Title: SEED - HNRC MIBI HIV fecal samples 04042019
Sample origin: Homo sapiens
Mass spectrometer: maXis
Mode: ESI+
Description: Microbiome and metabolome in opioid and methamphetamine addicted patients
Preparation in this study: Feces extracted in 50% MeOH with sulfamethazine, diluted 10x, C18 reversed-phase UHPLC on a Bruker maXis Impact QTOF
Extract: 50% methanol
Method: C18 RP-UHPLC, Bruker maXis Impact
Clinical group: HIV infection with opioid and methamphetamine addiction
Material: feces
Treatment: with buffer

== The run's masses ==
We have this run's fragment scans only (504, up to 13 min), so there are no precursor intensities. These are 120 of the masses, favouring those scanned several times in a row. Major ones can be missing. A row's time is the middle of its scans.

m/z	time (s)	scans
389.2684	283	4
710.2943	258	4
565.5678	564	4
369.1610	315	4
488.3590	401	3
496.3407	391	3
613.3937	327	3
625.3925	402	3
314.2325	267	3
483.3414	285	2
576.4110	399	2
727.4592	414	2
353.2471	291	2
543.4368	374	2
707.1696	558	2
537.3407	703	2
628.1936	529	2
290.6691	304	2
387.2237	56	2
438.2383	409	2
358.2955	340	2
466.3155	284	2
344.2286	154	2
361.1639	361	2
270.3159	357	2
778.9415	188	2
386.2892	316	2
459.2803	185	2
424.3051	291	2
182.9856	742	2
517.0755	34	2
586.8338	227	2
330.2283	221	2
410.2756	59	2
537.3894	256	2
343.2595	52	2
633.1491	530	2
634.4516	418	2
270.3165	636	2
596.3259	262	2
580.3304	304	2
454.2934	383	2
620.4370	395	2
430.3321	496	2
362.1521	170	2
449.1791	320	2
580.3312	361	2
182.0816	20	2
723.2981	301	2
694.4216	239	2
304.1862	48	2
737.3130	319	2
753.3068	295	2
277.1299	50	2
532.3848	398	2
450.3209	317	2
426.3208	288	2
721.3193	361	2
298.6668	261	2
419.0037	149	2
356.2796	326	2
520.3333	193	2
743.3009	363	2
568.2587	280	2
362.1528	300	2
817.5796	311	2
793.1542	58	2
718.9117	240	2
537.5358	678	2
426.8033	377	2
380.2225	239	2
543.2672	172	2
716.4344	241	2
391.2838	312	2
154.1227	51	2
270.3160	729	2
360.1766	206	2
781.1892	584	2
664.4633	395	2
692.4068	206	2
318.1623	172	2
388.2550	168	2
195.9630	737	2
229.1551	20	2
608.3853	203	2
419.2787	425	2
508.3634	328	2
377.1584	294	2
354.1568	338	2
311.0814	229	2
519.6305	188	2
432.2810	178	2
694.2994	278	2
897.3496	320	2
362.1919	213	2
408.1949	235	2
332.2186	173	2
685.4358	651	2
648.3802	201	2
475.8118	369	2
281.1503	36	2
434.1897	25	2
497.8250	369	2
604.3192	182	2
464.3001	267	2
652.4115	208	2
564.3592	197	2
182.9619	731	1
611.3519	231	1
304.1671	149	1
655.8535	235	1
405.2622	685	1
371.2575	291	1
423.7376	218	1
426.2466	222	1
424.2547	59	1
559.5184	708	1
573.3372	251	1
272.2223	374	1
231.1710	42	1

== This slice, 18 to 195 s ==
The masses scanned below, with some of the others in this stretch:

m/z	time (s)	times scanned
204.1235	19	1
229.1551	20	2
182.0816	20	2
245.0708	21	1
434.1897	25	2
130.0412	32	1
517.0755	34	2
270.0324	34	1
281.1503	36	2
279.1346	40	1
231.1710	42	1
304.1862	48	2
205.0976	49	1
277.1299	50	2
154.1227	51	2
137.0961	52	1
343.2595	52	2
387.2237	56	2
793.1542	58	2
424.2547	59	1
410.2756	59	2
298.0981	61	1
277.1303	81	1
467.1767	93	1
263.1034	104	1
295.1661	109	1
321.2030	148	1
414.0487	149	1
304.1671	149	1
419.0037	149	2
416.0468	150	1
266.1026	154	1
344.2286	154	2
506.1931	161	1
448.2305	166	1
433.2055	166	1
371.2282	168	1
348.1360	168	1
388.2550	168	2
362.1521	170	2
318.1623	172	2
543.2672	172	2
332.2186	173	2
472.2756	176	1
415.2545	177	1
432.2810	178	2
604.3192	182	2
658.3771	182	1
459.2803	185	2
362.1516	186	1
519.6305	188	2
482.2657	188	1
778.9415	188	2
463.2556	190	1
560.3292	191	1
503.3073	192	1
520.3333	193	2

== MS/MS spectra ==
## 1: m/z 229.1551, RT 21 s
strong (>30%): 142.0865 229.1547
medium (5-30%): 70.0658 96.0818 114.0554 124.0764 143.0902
Tentatively Tmap, CC(C(=O)N1CCCC1C(=O)[O-])[N+](C)(C)C (C11H21N2O3, [M]+). Confidence 0.69.
Candidates, with the chance of each:
Tmap, CC(C(=O)N1CCCC1C(=O)[O-])[N+](C)(C)C as [M]+ (0.69)
C[N+](C)(C)CCC(=O)N1CCCC1C(=O)O as [M]+ (in silico) (0.03)
not listed (0.28)
Peak assignments:
70.0658 C4H8N+
96.0818 C6H10N+
114.0554 C5H8NO2+
124.0764 C7H10NO+
142.0865 C7H12NO2+ (C4H9NO lost)
229.1547 C11H21N2O3+ precursor

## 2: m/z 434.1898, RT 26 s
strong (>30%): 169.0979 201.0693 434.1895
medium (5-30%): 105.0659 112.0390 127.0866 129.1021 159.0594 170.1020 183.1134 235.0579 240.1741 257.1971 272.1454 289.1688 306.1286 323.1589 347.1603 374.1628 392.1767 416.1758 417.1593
Likely formula C17H31N5O4S2 ([M+H]+, ion C17H32N5O4S2+). Confidence 0.83.
Peak assignments:
105.0659 C3H9N2O2+
112.0390 C5H6NO2+
127.0866 C6H11N2O+
129.1021 C6H13N2O+
159.0594 C6H11N2OS+
169.0979 C8H13N2O2+
183.1134 C9H15N2O2+
257.1971 C12H25N4O2+
289.1688 C12H25N4O2S+
392.1767 C15H30N5O3S2+ (C2H2O lost)
416.1758 C17H30N5O3S2+ (H2O lost)
434.1895 C17H32N5O4S2+ precursor

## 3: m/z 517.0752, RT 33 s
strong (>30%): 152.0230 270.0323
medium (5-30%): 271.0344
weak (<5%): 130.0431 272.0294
Tentative composition C16H20F2N6NaO6S2+. Confidence 0.90. Likely class: Nucleoside and nucleotide analogues.

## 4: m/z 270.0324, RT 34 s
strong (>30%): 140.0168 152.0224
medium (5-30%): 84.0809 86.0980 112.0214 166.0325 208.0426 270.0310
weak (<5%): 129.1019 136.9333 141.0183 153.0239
Tentatively Emtricitabine, Nc1nc(=O)n(C2CSC(CO)O2)cc1F (C8H10FN3O3S, [M+Na]+). This scan alone may not settle the call. Confidence 0.60.
Candidates for C8H10FN3O3S [M+Na]+, with the chance of each:
Emtricitabine, Nc1nc(=O)n(C2CSC(CO)O2)cc1F (0.60)
Nc1nc(=O)n(C2(CO)OCCS2)cc1F (0.05)
not listed (0.35)
Peak assignments:
84.0809 C5H10N+
112.0214 C5H6NS+
166.0325 C5H9FNO2S+
270.0310 C8H10FN3NaO3S+ precursor

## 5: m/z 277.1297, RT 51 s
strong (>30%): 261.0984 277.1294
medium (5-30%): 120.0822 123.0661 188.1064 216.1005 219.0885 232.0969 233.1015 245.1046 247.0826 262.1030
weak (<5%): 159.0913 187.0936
Likely formula C13H16N4O3 ([M+H]+, ion C13H17N4O3+). Confidence 0.98.
Candidates for C13H16N4O3 [M+H]+, with the chance of each:
4-Desmethyltrimethoprim, COc1cc(Cc2cnc(N)nc2N)cc(OC)c1O (0.27)
3-Desmethyltrimethoprim, COc1cc(Cc2cnc(N)nc2N)cc(O)c1OC (0.10)
5-[(2,6-diaminopyrimidin-4-yl)methyl]-2,3-dimethoxyphenol, COc1cc(Cc2cc(=N)[nH]c(=N)[nH]2)cc(O)c1OC (in silico) (0.03)
not listed (0.60)
Peak assignments:
123.0661 C5H7N4+
159.0913 C10H11N2+
188.1064 C12H14NO+ (CH3N3O2 lost)
219.0885 C10H11N4O2+ (C3H6O lost)
245.1046 C12H13N4O2+ (CH4O lost)
247.0826 C11H11N4O3+ (C2H6 lost)
261.0984 C12H13N4O3+ (CH4 lost)
277.1294 C13H17N4O3+ precursor

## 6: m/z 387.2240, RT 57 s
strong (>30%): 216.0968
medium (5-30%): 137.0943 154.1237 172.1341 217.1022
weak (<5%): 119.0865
Low-mass fragments fit 172.1341 C9H18NO2+, 154.1237 C9H16NO+.

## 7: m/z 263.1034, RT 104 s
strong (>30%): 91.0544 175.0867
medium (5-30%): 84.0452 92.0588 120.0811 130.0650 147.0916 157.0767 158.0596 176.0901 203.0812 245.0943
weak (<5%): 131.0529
[M+H]+ of C13H14N2O4; probably O=C(O)CC1NC(=O)C(Cc2ccccc2)NC1=O or a near isomer. Confidence 0.71.
Peak assignments:
84.0452 C4H6NO+
91.0544 C7H7+
120.0811 C8H10N+
130.0650 C9H8N+
147.0916 C9H11N2+
157.0767 C10H9N2+
158.0596 C10H8NO+
175.0867 C10H11N2O+ (C3H4O3 lost)
203.0812 C11H11N2O2+ (C2H4O2 lost)

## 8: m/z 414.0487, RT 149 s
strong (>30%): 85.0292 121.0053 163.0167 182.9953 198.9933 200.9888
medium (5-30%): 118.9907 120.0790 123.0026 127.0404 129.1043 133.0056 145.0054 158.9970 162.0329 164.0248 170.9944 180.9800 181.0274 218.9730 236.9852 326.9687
[M+NH4]+ of C12H19Cl3O8; probably Sucralose, OCC1OC(OC2(CCl)OC(CCl)C(O)C2O)C(O)C(O)C1Cl or a near isomer. Confidence 0.87. Likely class: Organooxygen compounds.
Candidates for C12H19Cl3O8 [M+NH4]+, with the chance of each:
Sucralose, OCC1OC(OC2(CCl)OC(CCl)C(O)C2O)C(O)C(O)C1Cl (0.19)
OCC1OC(CCl)(OC2OC(CCl)C(Cl)C(O)C2O)C(O)C1O (0.15)
OCC1(OC2OC(CCl)C(Cl)C(O)C2O)OC(CCl)C(O)C1O (0.15)
OC1C(CCl)OC(OC2(CCl)OC(CCl)C(O)C2O)C(O)C1O (0.10)
CC1(OC2OC(CO)C(Cl)C(O)C2O)OC(C(Cl)Cl)C(O)C1O (0.08)
not listed (0.33)
Peak assignments:
85.0292 C4H5O2+
121.0053 C4H6ClO2+
133.0056 C5H6ClO2+
145.0054 C6H6ClO2+
158.9970 C4H9Cl2O2+
236.9852 C6H12Cl3O3+

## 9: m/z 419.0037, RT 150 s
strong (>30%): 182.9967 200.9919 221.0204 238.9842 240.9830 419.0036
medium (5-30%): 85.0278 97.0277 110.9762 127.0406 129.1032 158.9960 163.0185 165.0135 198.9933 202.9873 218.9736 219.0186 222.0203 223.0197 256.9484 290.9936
Appears at about the same time as scan 8, and together they fit one molecule, C12H19Cl3O8, as [M+NH4]+ there and [M+Na]+ here. Without that clue: Low-mass fragments fit 129.1032 C6H13N2O+. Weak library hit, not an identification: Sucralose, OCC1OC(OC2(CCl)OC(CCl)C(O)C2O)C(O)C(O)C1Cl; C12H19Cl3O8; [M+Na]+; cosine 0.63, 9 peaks.

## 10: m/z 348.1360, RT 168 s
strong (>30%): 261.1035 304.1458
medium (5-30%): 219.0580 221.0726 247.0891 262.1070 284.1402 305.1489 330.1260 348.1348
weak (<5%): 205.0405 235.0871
[M+H]+ of C17H18FN3O4, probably Ofloxacin impurity e, CC1COc2c(N3CCNCC3)c(F)cc3c(=O)c(C(=O)O)cn1c23. Confidence 0.76. Likely class: Quinolines and derivatives.
Candidates for C17H18FN3O4 [M+H]+, with the chance of each:
Ofloxacin impurity e, CC1COc2c(N3CCNCC3)c(F)cc3c(=O)c(C(=O)O)cn1c23 (0.76)
not listed (0.24)
Peak assignments:
205.0405 C10H6FN2O2+
219.0580 C11H8FN2O2+
247.0891 C13H12FN2O2+
304.1458 C16H19FN3O2+ (CO2 lost)
330.1260 C17H17FN3O3+ (H2O lost)
348.1348 C17H19FN3O4+ precursor

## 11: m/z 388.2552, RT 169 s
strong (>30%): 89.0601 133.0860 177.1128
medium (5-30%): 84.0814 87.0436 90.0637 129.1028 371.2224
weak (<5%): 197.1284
[M+NH4]+ of C16H34O9, probably Octaethylene glycol, OCCOCCOCCOCCOCCOCCOCCOCCO. Confidence 0.88. Likely class: Organooxygen compounds.
Candidates for C16H34O9 [M+NH4]+, with the chance of each:
Octaethylene glycol, OCCOCCOCCOCCOCCOCCOCCOCCO (0.88)
not listed (0.12)
Peak assignments:
87.0436 C4H7O2+
89.0601 C4H9O2+ (*CCOCCO)
133.0860 C6H13O3+ (*CCOCCOCCO)
177.1128 C8H17O4+ (*CCOCCOCCOCCO)

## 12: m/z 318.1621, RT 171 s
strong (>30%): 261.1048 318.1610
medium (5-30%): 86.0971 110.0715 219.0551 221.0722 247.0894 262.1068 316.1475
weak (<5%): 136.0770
Likely formula C17H20FN3O2 ([M+H]+, ion C17H21FN3O2+). Confidence 0.81. Likely class: Quinolines and derivatives.
Candidates for C17H20FN3O2 [M+H]+, with the chance of each:
CC1COc2c(N3CCN(C)CC3)c(F)cc3c(=O)ccn1c23 (0.46)
not listed (0.54)
Peak assignments:
86.0971 C5H12N+
136.0770 C5H11FNO2+
219.0551 C11H8FN2O2+ (C6H13N lost)
221.0722 C11H10FN2O2+ (C6H11N lost)
247.0894 C13H12FN2O2+ (C4H9N lost)
261.1048 C14H14FN2O2+ (C3H7N lost)
318.1610 C17H21FN3O2+ precursor

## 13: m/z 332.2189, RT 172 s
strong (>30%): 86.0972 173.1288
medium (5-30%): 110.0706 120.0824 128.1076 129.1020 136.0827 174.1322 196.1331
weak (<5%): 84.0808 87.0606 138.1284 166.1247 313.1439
Likely formula C15H29N3O5 ([M+H]+, ion C15H30N3O5+). Confidence 0.92. Likely class: Carboxylic acids and derivatives.
Candidates for C15H29N3O5 [M+H]+, with the chance of each:
Ser-Ile-Ile, CCC(C)C(NC(=O)C(NC(=O)C(N)CO)C(C)CC)C(=O)O (0.16)
Ser-Ile-Leu, CCC(C)C(NC(=O)C(N)CO)C(=O)NC(CC(C)C)C(=O)O (0.10)
Ser-Leu-Leu, CC(C)CC(NC(=O)C(CC(C)C)NC(=O)C(N)CO)C(=O)O (0.04)
Ser-Leu-Ile, CCC(C)C(NC(=O)C(CC(C)C)NC(=O)C(N)CO)C(=O)O (0.04)
not listed (0.66)
Peak assignments:
84.0808 C5H10N+
86.0972 C5H12N+
110.0706 C5H8N3+
128.1076 C7H14NO+
129.1020 C6H13N2O+
138.1284 C9H16N+
173.1288 C8H17N2O2+
196.1331 C11H18NO2+

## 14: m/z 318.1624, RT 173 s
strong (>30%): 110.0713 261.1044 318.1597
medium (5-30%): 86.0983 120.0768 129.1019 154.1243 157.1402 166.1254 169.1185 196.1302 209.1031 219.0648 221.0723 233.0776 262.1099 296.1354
Likely formula C17H20FN3O2 ([M+H]+, ion C17H21FN3O2+). Confidence 0.73.
Candidates for C17H20FN3O2 [M+H]+, with the chance of each:
CC1COc2c(N3CCN(C)CC3)c(F)cc3c(=O)ccn1c23 (0.48)
not listed (0.52)
Peak assignments:
120.0768 C3H10N3O2+
129.1019 C6H13N2O+
221.0723 C11H10FN2O2+ (C6H11N lost)
261.1044 C14H14FN2O2+ (C3H7N lost)
318.1597 C17H21FN3O2+ precursor

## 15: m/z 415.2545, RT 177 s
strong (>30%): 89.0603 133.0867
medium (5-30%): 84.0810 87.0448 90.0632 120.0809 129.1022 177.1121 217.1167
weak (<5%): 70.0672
Low-mass fragments fit 133.0867 C6H13O3+, 120.0809 C8H10N+, 89.0603 C4H9O2+, 87.0448 C4H7O2+, 84.0810 C5H10N+. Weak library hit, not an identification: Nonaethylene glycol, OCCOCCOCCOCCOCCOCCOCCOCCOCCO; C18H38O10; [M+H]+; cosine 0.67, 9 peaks.

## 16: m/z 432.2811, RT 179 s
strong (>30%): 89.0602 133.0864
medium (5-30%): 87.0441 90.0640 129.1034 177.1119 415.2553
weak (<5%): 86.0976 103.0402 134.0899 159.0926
[M+NH4]+ of C18H38O10, probably Nonaethylene glycol, OCCOCCOCCOCCOCCOCCOCCOCCOCCO. Confidence 0.86. Likely class: Organooxygen compounds.
Candidates for C18H38O10 [M+NH4]+, with the chance of each:
Nonaethylene glycol, OCCOCCOCCOCCOCCOCCOCCOCCOCCO (0.86)
not listed (0.14)
Peak assignments:
87.0441 C4H7O2+
89.0602 C4H9O2+ (*CCOCCO)
103.0402 C4H7O3+
133.0864 C6H13O3+ (*CCOCCOCCO)
177.1119 C8H17O4+ (*CCOCCOCCOCCO)
415.2553 C18H39O10+ (NH3 lost)

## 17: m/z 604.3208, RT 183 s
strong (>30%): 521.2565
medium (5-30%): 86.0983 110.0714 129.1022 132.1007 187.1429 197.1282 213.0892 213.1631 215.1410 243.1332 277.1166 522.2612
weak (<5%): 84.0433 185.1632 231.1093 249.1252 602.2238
Likely formula C26H45N5O11 ([M+H]+, ion C26H46N5O11+). This scan alone may not settle the call. Confidence 0.92.
Peak assignments:
110.0714 C5H8N3+
129.1022 C6H13N2O+
197.1282 C10H17N2O2+
213.1631 C16H21+
215.1410 C13H17N3+•
231.1093 C8H15N4O4+
243.1332 C11H19N2O4+
249.1252 C13H17N2O3+
521.2565 C22H39N3O11+•

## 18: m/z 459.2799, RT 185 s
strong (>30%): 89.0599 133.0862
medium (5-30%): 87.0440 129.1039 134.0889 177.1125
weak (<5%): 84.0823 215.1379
[M+H]+ of C20H42O11, probably decaethylene glycol, OCCOCCOCCOCCOCCOCCOCCOCCOCCOCCO. Confidence 0.88. Likely class: Organooxygen compounds.
Candidates for C20H42O11 [M+H]+, with the chance of each:
decaethylene glycol, OCCOCCOCCOCCOCCOCCOCCOCCOCCOCCO (0.88)
not listed (0.12)
Peak assignments:
87.0440 C4H7O2+
89.0599 C4H9O2+ (*CCOCCO)
133.0862 C6H13O3+ (*CCOCCOCCO)
177.1125 C8H17O4+ (*CCOCCOCCOCCO)

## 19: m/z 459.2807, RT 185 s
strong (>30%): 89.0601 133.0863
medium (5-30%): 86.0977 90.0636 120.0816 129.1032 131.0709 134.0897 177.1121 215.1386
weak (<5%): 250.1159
Low-mass fragments fit 131.0709 C6H11O3+, 129.1032 C6H13N2O+, 120.0816 C8H10N+, 89.0601 C4H9O2+. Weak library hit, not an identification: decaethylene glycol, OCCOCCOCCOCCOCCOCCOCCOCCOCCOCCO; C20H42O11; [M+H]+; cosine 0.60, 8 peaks.

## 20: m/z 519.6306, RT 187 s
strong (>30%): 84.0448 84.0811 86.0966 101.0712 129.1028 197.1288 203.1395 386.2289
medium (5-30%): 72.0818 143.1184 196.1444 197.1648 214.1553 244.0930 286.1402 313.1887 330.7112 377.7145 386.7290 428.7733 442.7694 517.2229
Low-mass fragments fit 129.1028 C6H13N2O+, 101.0712 C4H9N2O+, 86.0966 C5H12N+, 84.0811 C5H10N+, 84.0448 C4H6NO+, 72.0818 C4H10N+.

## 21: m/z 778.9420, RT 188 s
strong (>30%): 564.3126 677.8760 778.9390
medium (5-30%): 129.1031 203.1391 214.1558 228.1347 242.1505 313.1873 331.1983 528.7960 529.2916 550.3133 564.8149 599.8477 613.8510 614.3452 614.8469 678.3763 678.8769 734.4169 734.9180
Low-mass fragments fit 129.1031 C6H13N2O+.

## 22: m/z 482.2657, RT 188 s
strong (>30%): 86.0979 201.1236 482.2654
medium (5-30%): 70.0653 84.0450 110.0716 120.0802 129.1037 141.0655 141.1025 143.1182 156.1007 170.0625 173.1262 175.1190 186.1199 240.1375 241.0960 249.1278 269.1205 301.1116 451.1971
Low-mass fragments fit 141.0655 C6H9N2O2+, 84.0450 C4H6NO+, 70.0653 C4H8N+.

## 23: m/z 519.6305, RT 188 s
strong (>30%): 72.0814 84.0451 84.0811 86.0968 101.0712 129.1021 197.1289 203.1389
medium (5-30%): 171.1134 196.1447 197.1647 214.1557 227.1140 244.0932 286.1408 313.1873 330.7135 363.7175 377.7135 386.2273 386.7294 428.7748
Low-mass fragments fit 101.0712 C4H9N2O+, 86.0968 C5H12N+, 84.0811 C5H10N+, 84.0451 C4H6NO+, 72.0814 C4H10N+.

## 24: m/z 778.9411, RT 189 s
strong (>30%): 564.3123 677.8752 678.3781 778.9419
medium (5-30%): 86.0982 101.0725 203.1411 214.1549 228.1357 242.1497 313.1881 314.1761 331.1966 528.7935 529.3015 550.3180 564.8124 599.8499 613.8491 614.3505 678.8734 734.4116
No confident match or formula.

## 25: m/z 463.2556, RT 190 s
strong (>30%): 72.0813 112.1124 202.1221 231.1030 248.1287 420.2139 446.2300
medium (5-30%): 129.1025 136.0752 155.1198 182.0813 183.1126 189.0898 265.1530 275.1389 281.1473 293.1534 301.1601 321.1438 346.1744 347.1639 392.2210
Likely formula C23H34N4O6 ([M+H]+, ion C23H35N4O6+). Confidence 0.79.
Peak assignments:
72.0813 C4H10N+
112.1124 C7H14N+
129.1025 C6H13N2O+
136.0752 C8H10NO+
182.0813 C9H12NO3+
183.1126 C9H15N2O2+
202.1221 C13H16NO+
231.1030 C14H15O3+
248.1287 C14H18NO3+
265.1530 C14H21N2O3+
275.1389 C15H19N2O3+
281.1473 C9H21N4O6+
293.1534 C20H21O2+
321.1438 C16H21N2O5+
346.1744 C18H24N3O4+
347.1639 C21H21N3O2+•
420.2139 C21H30N3O6+ (C2H5N lost)
446.2300 C23H32N3O6+ (NH3 lost)

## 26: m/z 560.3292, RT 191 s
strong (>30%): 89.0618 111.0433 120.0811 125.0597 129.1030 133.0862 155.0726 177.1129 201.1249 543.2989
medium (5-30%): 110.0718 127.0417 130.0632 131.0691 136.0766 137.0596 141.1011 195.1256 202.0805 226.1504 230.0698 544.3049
Composition C24H50NO13+; not identified further. This scan alone may not settle the call. Confidence 0.97.
Peak assignments:
111.0433 C6H7O2+
125.0597 C7H9O2+
131.0691 C6H11O3+
133.0862 C6H13O3+
137.0596 C8H9O2+
155.0726 C11H9N+•
177.1129 C8H17O4+
195.1256 C11H17NO2+•
543.2989 C24H47O13+ (NH3 lost)

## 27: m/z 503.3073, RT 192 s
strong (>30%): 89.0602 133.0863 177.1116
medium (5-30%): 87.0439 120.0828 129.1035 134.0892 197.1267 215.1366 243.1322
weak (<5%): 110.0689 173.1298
undecaethylene glycol, C22H46O12, [M+H]+, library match (level 2). SMILES OCCOCCOCCOCCOCCOCCOCCOCCOCCOCCOCCO.
Peak assignments:
87.0439 C4H7O2+
89.0602 C4H9O2+ (*CCOCCO)
133.0863 C6H13O3+ (*CCOCCOCCO)
177.1116 C8H17O4+ (*CCOCCOCCOCCO)

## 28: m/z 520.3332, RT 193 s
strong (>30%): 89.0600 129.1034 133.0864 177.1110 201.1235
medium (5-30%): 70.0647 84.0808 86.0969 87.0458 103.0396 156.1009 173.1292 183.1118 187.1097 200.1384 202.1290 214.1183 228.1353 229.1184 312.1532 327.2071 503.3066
Comes out with scan 27, and the two masses fit one molecule, C22H46O12, as [M+H]+ there and [M+NH4]+ here. [M+NH4]+ of C22H46O12, probably undecaethylene glycol, OCCOCCOCCOCCOCCOCCOCCOCCOCCOCCOCCO. This scan alone may not settle the call. Confidence 0.79.
Candidates for C22H46O12 [M+NH4]+, with the chance of each:
undecaethylene glycol, OCCOCCOCCOCCOCCOCCOCCOCCOCCOCCOCCO (0.79)
CCOC(O)COCCOCCOCCOCCOCCOCCOCCOCCOCCO (0.05)
not listed (0.16)
Peak assignments:
89.0600 C4H9O2+ (*CCOCCO)
103.0396 C4H7O3+
133.0864 C6H13O3+ (*CCOCCOCCO)
156.1009 C8H14NO2+
177.1110 C8H17O4+ (*CCOCCOCCOCCO)
503.3066 C22H47O12+ (NH3 lost)

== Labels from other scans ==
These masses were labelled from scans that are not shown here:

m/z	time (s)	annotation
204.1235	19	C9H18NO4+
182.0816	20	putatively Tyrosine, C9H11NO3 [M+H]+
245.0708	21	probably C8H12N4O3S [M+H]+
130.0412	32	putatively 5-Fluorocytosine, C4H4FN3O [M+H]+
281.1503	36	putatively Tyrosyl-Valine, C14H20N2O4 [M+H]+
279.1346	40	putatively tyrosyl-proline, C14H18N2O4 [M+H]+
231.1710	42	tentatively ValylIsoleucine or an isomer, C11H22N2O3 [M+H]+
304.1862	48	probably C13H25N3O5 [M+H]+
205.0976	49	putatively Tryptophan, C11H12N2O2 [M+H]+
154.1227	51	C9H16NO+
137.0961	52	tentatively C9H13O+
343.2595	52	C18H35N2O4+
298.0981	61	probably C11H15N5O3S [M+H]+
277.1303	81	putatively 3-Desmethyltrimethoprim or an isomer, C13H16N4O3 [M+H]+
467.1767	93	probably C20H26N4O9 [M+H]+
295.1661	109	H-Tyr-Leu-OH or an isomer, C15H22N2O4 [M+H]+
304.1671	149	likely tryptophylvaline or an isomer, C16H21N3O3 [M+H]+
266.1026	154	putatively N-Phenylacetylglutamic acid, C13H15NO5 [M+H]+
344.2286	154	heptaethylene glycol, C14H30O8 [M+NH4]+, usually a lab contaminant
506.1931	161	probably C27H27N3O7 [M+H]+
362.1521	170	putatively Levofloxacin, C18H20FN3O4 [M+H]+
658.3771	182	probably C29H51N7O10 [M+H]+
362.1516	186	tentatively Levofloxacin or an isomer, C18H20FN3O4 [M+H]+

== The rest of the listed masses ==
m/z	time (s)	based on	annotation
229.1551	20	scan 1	tentatively Tmap, C11H21N2O3 [M]+
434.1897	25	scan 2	probably C17H31N5O4S2 [M+H]+
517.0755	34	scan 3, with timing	probably [2M+Na]+ of the molecule that gives 270.0324 (tentatively Emtricitabine)
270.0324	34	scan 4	tentatively Emtricitabine, C8H10FN3O3S [M+Na]+
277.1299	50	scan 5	probably C13H16N4O3 [M+H]+
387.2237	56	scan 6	unassigned
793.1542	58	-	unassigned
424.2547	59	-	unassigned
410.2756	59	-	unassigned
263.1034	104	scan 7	likely O=C(O)CC1NC(=O)C(Cc2ccccc2)NC1=O or an isomer, C13H14N2O4 [M+H]+
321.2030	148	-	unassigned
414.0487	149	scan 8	likely Sucralose or an isomer, C12H19Cl3O8 [M+NH4]+
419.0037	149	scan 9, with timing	probably [M+Na]+ of the molecule that gives 414.0487 (likely Sucralose or an isomer)
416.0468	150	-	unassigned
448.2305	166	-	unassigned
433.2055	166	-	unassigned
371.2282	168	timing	probably [M+H]+ of the molecule that gives 388.2550 (likely Octaethylene glycol), usually a lab contaminant
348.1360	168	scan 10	likely Ofloxacin impurity e, C17H18FN3O4 [M+H]+
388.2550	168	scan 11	likely Octaethylene glycol, C16H34O9 [M+NH4]+, usually a lab contaminant
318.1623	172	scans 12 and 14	probably C17H20FN3O2 [M+H]+
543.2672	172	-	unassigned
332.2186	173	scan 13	probably C15H29N3O5 [M+H]+
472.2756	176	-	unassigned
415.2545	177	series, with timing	probably [M+H]+ of the molecule that gives 432.2810 (likely Nonaethylene glycol), usually a lab contaminant
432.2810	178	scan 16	likely Nonaethylene glycol, C18H38O10 [M+NH4]+, usually a lab contaminant
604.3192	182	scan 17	probably C26H45N5O11 [M+H]+
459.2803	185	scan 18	likely decaethylene glycol, C20H42O11 [M+H]+, usually a lab contaminant
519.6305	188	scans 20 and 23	unassigned
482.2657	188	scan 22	unassigned
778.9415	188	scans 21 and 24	unassigned
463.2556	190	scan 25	probably C23H34N4O6 [M+H]+
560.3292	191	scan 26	probably C24H50NO13+
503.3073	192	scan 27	putatively undecaethylene glycol, C22H46O12 [M+H]+, usually a lab contaminant
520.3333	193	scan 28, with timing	probably [M+NH4]+ of the molecule that gives 503.3073 (putatively undecaethylene glycol), usually a lab contaminant

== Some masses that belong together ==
- At 34 s, 2 masses probably come from one molecule, tentatively Emtricitabine (C8H10FN3O3S): 270.0324 [M+Na]+ and 517.0755 [2M+Na]+.
- At 149 s, 2 masses probably come from one molecule, likely Sucralose or an isomer (C12H19Cl3O8): 414.0487 [M+NH4]+ and 419.0037 [M+Na]+.
- At 168 s, 2 masses probably come from one molecule, likely Octaethylene glycol (C16H34O9), usually a lab contaminant: 388.2550 [M+NH4]+ and 371.2282 [M+H]+.
- At 178 s, 2 masses probably come from one molecule, likely Nonaethylene glycol (C18H38O10), usually a lab contaminant: 432.2810 [M+NH4]+ and 415.2545 [M+H]+.
- At 192 s, 2 masses probably come from one molecule, putatively undecaethylene glycol (C22H46O12), usually a lab contaminant: 503.3073 [M+H]+ and 520.3333 [M+NH4]+.